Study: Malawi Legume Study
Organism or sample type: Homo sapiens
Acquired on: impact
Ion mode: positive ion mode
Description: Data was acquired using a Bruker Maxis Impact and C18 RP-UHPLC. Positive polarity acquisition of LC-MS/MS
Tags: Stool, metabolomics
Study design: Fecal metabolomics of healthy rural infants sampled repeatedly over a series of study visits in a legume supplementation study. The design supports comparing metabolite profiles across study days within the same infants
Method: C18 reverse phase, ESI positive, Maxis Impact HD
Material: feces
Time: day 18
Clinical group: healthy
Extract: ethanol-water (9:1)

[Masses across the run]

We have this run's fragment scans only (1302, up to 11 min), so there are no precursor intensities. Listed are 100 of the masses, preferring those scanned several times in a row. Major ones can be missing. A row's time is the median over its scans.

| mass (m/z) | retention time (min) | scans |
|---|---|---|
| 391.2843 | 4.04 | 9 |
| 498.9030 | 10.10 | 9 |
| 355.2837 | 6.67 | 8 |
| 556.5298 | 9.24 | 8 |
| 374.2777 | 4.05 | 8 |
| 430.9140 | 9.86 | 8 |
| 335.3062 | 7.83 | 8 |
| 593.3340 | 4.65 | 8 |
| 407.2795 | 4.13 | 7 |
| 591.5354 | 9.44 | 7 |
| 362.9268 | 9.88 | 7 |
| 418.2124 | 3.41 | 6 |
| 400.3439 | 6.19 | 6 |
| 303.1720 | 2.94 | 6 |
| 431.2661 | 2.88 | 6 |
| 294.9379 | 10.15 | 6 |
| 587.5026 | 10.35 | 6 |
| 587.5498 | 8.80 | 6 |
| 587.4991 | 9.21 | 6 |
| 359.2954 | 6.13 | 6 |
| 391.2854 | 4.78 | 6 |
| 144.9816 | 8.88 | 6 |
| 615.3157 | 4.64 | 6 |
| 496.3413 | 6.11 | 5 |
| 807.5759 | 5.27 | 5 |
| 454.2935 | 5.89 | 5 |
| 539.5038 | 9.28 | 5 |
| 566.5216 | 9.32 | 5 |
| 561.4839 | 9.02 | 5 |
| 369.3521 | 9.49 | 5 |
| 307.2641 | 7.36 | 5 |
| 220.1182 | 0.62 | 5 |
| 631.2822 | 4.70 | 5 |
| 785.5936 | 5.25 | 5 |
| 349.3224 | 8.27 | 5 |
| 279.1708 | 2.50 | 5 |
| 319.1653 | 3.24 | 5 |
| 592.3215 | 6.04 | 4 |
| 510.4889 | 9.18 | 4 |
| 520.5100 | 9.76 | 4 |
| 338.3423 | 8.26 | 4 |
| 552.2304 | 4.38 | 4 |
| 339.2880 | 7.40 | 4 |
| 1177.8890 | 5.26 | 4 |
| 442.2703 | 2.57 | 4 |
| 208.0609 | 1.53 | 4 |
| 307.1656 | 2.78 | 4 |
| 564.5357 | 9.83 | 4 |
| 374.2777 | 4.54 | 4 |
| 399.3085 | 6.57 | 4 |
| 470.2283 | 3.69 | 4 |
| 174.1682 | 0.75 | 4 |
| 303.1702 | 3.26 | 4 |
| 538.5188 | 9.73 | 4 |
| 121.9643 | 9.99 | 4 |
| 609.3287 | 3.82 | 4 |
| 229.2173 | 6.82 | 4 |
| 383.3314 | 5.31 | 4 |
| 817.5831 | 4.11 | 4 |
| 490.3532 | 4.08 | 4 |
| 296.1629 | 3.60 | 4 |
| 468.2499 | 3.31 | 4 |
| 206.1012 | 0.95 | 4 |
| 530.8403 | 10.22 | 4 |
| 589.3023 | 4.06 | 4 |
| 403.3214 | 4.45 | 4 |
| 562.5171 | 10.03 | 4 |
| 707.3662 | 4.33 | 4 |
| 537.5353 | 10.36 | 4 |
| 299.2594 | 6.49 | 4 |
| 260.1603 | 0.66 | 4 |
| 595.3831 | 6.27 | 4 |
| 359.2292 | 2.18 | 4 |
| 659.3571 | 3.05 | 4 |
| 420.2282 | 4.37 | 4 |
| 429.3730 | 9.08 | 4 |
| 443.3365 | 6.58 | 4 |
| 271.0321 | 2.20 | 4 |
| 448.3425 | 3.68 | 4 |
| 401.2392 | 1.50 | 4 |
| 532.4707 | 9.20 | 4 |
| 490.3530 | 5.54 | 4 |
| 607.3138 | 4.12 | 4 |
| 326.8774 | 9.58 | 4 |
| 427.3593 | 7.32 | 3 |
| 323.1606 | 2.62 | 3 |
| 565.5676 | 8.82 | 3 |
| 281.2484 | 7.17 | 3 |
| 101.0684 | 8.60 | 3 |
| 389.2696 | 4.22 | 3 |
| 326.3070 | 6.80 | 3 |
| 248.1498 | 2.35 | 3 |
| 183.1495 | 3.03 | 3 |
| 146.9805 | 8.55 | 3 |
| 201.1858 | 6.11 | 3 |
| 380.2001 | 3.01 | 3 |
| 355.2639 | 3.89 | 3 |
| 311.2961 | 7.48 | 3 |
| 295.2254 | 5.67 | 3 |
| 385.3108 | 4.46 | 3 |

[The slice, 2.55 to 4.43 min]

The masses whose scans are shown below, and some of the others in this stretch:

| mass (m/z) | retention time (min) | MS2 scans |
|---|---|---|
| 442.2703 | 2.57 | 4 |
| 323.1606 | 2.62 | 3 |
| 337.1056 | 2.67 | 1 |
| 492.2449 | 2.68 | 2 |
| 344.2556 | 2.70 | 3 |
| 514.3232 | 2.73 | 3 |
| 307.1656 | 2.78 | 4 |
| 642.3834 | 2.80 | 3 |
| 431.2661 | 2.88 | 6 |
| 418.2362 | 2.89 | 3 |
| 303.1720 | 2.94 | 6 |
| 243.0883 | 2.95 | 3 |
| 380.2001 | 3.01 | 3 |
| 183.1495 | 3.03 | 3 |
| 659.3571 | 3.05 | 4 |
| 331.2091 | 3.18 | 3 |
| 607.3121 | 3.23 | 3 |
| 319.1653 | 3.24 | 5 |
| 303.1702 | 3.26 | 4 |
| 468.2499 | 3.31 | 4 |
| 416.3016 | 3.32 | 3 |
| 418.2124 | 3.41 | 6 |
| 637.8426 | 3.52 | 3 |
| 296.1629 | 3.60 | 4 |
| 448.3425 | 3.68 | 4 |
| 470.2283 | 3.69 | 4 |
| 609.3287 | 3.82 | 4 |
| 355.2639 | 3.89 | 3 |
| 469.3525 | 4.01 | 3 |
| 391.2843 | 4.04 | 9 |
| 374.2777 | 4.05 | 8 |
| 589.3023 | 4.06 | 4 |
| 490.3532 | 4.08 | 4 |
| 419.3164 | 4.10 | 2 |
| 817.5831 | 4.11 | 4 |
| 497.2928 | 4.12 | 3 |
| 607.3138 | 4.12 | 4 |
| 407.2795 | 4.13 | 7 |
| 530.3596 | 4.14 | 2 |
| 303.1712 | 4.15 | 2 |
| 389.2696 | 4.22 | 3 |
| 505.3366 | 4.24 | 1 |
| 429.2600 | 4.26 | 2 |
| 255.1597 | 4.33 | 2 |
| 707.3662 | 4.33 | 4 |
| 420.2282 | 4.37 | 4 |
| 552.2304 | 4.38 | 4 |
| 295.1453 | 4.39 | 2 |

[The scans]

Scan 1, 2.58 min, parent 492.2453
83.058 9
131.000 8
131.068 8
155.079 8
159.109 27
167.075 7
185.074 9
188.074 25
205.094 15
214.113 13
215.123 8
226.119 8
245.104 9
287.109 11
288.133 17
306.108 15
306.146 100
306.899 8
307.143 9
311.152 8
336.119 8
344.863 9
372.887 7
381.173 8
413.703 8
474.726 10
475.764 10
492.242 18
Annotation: Best ion formula, uncertain: C23H34N5O7+.
Candidates for C23H33N5O7 [M+H]+, with the chance of each: CC(C)C(NC(=O)C(N)CO)C(=O)NC(CCO)C(=O)NC(Cc1c[nH]c2ccccc12)C(=O)O (in silico): 11% | other: 89%
Annotated peaks: 205.094 = C6H13N4O4+ | 226.119 = C10H16N3O3+ | 245.104 = C12H13N4O2+ | 287.109 = C20H15O2+ | 288.133 = C15H18N3O3+ | 306.108 = C14H16N3O5+ | 306.146 = C15H20N3O4+ | 336.119 = C15H18N3O6+ | 492.242 = precursor

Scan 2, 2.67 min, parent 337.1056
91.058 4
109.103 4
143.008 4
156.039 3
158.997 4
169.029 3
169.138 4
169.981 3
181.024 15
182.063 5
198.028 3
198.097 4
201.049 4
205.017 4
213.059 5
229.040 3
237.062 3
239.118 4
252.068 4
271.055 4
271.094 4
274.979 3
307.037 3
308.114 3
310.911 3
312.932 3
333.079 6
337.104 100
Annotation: Best ion formula, uncertain: C18H18NaO5+. This ion alone may not settle the call.

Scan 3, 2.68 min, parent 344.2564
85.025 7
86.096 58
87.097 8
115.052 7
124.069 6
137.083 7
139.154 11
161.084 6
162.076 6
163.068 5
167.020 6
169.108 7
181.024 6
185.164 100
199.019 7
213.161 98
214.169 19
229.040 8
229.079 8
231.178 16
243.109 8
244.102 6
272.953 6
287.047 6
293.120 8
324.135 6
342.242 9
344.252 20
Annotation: Best ion formula, uncertain: C17H34N3O4+.
Candidates for C17H33N3O4 [M+H]+, with the chance of each: Ile-Val-Ile, CCC(C)C(N)C(=O)NC(C(=O)NC(C(=O)O)C(C)CC)C(C)C: 15% | Leu-Val-Ile, CCC(C)C(NC(=O)C(NC(=O)C(N)CC(C)C)C(C)C)C(=O)O: 6% | Leu-Val-Leu, CC(C)CC(N)C(=O)NC(C(=O)NC(CC(C)C)C(=O)O)C(C)C: 5% | Val-Ile-Ile, CCC(C)C(NC(=O)C(NC(=O)C(N)C(C)C)C(C)CC)C(=O)O: 4% | other: 70%
Annotated peaks: 86.096 = C5H12N+ | 162.076 = C6H12NO4+ | 185.164 = C10H21N2O+ | 213.161 = C11H21N2O2+ | 344.252 = precursor

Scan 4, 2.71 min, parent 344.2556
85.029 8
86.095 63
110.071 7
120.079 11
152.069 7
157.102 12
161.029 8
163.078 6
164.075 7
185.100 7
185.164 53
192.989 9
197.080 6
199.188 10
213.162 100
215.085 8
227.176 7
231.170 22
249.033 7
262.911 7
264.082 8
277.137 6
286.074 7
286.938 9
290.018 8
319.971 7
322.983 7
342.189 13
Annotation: The ion is C17H34N3O4+. A better scan would help confirm this.

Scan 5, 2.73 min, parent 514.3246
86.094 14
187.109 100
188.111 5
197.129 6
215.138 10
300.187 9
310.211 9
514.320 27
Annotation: C24H44N5O7+; most likely C24H43N5O7 as [M+H]+. No structure assigned.
Annotated peaks: 197.129 = C10H17N2O2+ | 215.138 = C10H19N2O3+ | 300.187 = C9H26N5O6+ | 514.320 = precursor

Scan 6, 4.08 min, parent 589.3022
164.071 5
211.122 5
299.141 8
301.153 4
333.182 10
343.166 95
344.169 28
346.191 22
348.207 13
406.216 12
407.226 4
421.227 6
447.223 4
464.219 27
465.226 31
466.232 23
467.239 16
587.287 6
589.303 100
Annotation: Tentatively C=CC1=C(C)C(CC2=NC(=Cc3[nH]c(CC4NC(=O)C(C)=C4CC)c(C)c3CCC(=O)O)C(CCC(=O)O)=C2C)NC1=O (C33H40N4O6, [M+H]+). Likely class: Tetrapyrroles and derivatives.
Candidates for C33H40N4O6 [M+H]+, with the chance of each: C=CC1=C(C)C(CC2=NC(=Cc3[nH]c(CC4NC(=O)C(C)=C4CC)c(C)c3CCC(=O)O)C(CCC(=O)O)=C2C)NC1=O: 54% | other: 46%
Annotated peaks: 164.071 = C9H10NO2+ | 211.122 = C14H15N2+ | 343.166 = C19H23N2O4+ | 346.191 = C22H24N3O+ | 348.207 = C22H26N3O+ | 406.216 = C29H28NO+ | 407.226 = C27H27N4+ | 421.227 = C29H29N2O+ | 447.223 = C22H31N4O6+ | 465.226 = C28H33O6+ | 466.232 = C26H32N3O5+ | 589.303 = precursor

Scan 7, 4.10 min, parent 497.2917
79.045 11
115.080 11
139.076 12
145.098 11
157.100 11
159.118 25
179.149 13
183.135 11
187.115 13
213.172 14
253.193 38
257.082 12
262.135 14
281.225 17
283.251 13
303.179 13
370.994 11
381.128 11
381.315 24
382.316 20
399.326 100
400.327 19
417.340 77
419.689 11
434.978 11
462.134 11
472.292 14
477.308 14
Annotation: The ion is C27H45O6S+. A better scan would help confirm this.

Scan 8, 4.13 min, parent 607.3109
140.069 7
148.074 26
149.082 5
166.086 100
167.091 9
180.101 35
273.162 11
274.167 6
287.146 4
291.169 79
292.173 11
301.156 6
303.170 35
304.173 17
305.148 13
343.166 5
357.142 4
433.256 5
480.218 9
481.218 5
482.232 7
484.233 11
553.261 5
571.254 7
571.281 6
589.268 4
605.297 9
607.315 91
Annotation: Best ion formula, uncertain: C33H43N4O7+. Likely class: Tetrapyrroles and derivatives.
Annotated peaks: 166.086 = C9H12NO2+ | 180.101 = C10H14NO2+ | 273.162 = C21H21+ | 274.167 = C13H24NO5+ | 291.169 = C16H23N2O3+ | 301.156 = C17H21N2O3+ | 303.170 = C17H23N2O3+ | 343.166 = C19H23N2O4+ | 480.218 = C31H30NO4+ | 484.233 = C27H34NO7+ | 607.315 = precursor

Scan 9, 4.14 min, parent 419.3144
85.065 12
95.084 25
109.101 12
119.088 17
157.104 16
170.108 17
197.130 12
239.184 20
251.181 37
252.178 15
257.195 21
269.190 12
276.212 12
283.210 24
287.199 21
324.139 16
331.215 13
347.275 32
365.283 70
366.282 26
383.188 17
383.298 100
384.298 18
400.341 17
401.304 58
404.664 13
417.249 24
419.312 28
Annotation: Best ion formula, uncertain: C26H43O4+.

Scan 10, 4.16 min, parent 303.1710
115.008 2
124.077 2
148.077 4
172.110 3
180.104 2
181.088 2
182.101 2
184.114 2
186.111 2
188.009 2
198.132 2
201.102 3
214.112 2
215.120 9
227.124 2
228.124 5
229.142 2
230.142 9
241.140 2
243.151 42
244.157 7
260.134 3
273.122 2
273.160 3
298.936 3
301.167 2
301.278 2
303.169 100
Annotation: [M+H]+ of C17H22N2O3; a weak lead is CCC1=C(C)C(=O)NC1=Cc1[nH]c(C)c(CCC(=O)O)c1C or something close to it.
Candidates for C17H22N2O3 [M+H]+, with the chance of each: CCC1=C(C)C(=O)NC1=Cc1[nH]c(C)c(CCC(=O)O)c1C: 9% | CCC1=C(C)C(=Cc2[nH]cc(CCC(=O)OC)c2C)NC1=O: 5% | CCC1=C(CC)C(=Cc2[nH]cc(CCC(=O)O)c2C)NC1=O: 4% | other: 82%
Annotated peaks: 124.077 = C7H10NO+ | 201.102 = C12H13N2O+ | 243.151 = C15H19N2O+ (loss of C2H4O2) | 273.122 = C15H17N2O3+ (loss of C2H6) | 273.160 = C16H21N2O2+ (loss of CH2O) | 303.169 = precursor

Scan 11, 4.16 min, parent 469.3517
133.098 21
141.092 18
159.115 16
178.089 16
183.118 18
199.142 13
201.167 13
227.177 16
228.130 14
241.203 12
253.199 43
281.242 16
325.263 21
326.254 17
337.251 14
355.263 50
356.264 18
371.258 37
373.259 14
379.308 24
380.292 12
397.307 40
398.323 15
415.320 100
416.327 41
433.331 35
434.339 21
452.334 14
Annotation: Best ion formula, uncertain: C27H49O6+. Likely class: Steroids and steroid derivatives.
Candidates for C27H48O6 [M+H]+, with the chance of each: CC(CO)CCCC(C)C1C(O)C(O)C2C3C(O)C(O)C4CC(O)CCC4(C)C3CCC12C: 14% | CC(CO)CCCC(C)C1C(O)C(O)C2C3CC(O)C4(O)CC(O)CCC4(C)C3CCC12C: 7% | Scymnol, CC(CCC(O)C(CO)CO)C1CCC2C3C(O)CC4CC(O)CCC4(C)C3CC(O)C12C: 7% | 5alpha-cholestane-3beta,4beta,6beta,8,15beta,24-hexaol, CC(C)C(O)CCC(C)C1CC(O)C2C1(C)CCC1C3(C)CCC(O)C(O)C3C(O)CC12O: 4% | other: 68%
Annotated peaks: 141.092 = C8H13O2+ | 337.251 = C24H33O+ | 355.263 = C24H35O2+ | 371.258 = C24H35O3+ | 373.259 = C20H37O6+ (loss of C7H12) | 379.308 = C20H43O6+ (loss of C7H6) | 397.307 = C27H41O2+ | 415.320 = C27H43O3+ (loss of 3 H2O) | 433.331 = C27H45O4+ (loss of 2 H2O)

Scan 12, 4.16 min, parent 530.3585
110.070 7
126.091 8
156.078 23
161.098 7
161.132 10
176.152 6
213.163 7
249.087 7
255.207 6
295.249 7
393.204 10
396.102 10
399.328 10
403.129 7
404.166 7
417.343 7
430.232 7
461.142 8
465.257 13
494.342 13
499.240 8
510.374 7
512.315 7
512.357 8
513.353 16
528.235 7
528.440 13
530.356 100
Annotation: Best ion formula, uncertain: C30H48N3O5+. A better scan would help confirm this.

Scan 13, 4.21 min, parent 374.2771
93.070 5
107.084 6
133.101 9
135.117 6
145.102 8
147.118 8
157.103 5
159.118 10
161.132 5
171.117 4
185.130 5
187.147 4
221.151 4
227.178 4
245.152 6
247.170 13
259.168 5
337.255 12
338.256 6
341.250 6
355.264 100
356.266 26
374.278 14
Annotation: Small ions: 159.118 C12H15+, 147.118 C11H15+, 145.102 C11H13+, 135.117 C10H15+, 133.101 C10H13+.

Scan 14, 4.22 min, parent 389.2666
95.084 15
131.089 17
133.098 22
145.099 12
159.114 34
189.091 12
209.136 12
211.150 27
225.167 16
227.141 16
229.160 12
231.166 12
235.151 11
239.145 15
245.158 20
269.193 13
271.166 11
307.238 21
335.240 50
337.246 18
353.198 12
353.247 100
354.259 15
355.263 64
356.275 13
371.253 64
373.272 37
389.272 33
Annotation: Best ion formula, uncertain: C24H37O4+.

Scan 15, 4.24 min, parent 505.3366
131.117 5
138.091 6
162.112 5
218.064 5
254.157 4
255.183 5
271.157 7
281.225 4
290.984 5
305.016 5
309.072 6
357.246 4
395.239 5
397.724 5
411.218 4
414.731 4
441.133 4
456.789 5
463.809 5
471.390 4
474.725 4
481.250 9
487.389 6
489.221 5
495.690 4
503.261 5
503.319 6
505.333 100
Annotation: The ion is C24H50NaO9+. This ion alone may not settle the call.

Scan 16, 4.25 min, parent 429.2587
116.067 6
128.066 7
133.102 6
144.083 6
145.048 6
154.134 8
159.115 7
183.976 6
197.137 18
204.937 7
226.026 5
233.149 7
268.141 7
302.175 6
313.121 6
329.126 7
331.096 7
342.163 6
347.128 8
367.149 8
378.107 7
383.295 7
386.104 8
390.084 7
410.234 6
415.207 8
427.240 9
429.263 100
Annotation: Best ion formula, uncertain: C24H38NaO5+. A better scan would help confirm this.

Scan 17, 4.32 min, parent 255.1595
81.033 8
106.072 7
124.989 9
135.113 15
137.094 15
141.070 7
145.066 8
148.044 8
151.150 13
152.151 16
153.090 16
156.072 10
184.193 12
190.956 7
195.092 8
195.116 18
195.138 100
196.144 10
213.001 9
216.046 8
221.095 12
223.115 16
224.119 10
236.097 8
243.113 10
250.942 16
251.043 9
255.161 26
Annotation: Best ion formula, uncertain: C14H23O4+. Much of the strong signal is not assigned to this ion.

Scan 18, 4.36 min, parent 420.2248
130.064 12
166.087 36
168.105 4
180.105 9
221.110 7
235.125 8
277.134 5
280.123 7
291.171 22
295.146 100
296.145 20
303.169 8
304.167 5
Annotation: Best ion formula, uncertain: C25H30N3O3+.
Annotated peaks: 130.064 = C9H8N+ | 166.087 = C9H12NO2+ | 235.125 = C16H15N2+ | 277.134 = C18H17N2O+ | 291.171 = C16H23N2O3+ | 296.145 = C22H18N+ | 303.169 = C17H23N2O3+ | 304.167 = C16H22N3O3+

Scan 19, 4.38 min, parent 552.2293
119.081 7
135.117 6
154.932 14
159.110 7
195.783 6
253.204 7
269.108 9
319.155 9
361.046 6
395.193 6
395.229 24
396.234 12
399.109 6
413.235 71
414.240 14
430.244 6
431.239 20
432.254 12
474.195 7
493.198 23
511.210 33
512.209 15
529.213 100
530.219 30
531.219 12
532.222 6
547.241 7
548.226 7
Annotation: Small ions: 135.117 C10H15+, 119.081 C4H11N2O2+.

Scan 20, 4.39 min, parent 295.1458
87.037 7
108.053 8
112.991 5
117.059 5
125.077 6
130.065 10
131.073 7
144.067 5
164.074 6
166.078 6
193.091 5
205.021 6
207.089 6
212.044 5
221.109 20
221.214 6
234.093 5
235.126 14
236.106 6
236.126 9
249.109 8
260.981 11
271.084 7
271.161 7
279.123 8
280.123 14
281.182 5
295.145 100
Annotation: Best ion formula, uncertain: C18H19N2O2+.

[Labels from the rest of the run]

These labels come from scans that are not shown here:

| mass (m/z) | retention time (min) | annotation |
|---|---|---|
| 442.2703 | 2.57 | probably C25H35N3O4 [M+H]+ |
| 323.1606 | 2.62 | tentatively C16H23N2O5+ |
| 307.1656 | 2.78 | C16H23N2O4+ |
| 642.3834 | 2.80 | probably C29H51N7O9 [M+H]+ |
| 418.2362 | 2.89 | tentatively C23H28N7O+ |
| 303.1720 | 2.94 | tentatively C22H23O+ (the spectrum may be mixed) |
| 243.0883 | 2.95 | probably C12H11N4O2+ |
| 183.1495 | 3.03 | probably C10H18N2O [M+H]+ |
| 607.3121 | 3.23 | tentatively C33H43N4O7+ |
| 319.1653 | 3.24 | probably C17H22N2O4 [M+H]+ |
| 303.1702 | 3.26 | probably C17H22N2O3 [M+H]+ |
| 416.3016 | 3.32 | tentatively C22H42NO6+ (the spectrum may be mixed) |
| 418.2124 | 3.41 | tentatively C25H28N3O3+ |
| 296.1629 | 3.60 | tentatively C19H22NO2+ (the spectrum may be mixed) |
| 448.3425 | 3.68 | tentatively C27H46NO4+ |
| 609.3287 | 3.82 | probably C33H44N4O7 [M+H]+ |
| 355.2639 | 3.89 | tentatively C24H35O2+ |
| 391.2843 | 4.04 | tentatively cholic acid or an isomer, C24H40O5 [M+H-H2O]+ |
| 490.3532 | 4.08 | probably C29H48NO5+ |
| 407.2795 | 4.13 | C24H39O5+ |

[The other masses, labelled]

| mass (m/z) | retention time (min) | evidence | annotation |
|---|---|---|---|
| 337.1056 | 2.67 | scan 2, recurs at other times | tentatively C18H18NaO5+ (perhaps background, or a peak's tail) |
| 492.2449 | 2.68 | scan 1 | tentatively C23H34N5O7+ |
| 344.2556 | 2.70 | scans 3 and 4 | tentatively C17H34N3O4+ |
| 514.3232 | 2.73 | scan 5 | probably C24H43N5O7 [M+H]+ |
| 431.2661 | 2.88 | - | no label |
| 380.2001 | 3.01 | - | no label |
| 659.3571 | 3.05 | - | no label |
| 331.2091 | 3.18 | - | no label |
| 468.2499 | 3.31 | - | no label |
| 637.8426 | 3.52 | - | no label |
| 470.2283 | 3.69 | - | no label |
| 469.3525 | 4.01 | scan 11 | tentatively C27H49O6+ |
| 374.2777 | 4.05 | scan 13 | no label |
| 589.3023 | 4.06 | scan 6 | tentatively C=CC1=C(C)C(CC2=NC(=Cc3[nH]c(CC4NC(=O)C(C)=C4CC)c(C)c3CCC(=O)O)C(CCC(=O)O)=C2C)NC1=O, C33H40N4O6 [M+H]+ |
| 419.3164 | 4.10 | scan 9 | tentatively C26H43O4+ |
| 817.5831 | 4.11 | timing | probably [2M+H]+ of the molecule that gives 391.2843 (tentatively cholic acid or an isomer) |
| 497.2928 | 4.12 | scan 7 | probably C27H45O6S+ |
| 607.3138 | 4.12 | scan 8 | tentatively C33H43N4O7+ |
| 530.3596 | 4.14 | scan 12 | tentatively C30H48N3O5+ |
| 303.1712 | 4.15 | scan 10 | tentatively CCC1=C(C)C(=O)NC1=Cc1[nH]c(C)c(CCC(=O)O)c1C or an isomer, C17H22N2O3 [M+H]+ |
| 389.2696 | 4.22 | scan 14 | tentatively C24H37O4+ |
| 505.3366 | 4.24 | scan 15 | probably C24H50NaO9+ |
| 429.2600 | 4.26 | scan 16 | tentatively C24H38NaO5+ |
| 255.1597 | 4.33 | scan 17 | tentatively C14H23O4+ (the spectrum may be mixed) |
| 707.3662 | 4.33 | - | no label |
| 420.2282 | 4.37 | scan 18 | tentatively C25H30N3O3+ |
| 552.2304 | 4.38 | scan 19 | no label |
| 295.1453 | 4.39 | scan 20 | tentatively C18H19N2O2+ |

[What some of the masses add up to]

- At 4.04 min, 2 masses probably come from one molecule, tentatively cholic acid or an isomer (C24H40O5): 391.2843 [M+H-H2O]+ and 817.5831 [2M+H]+.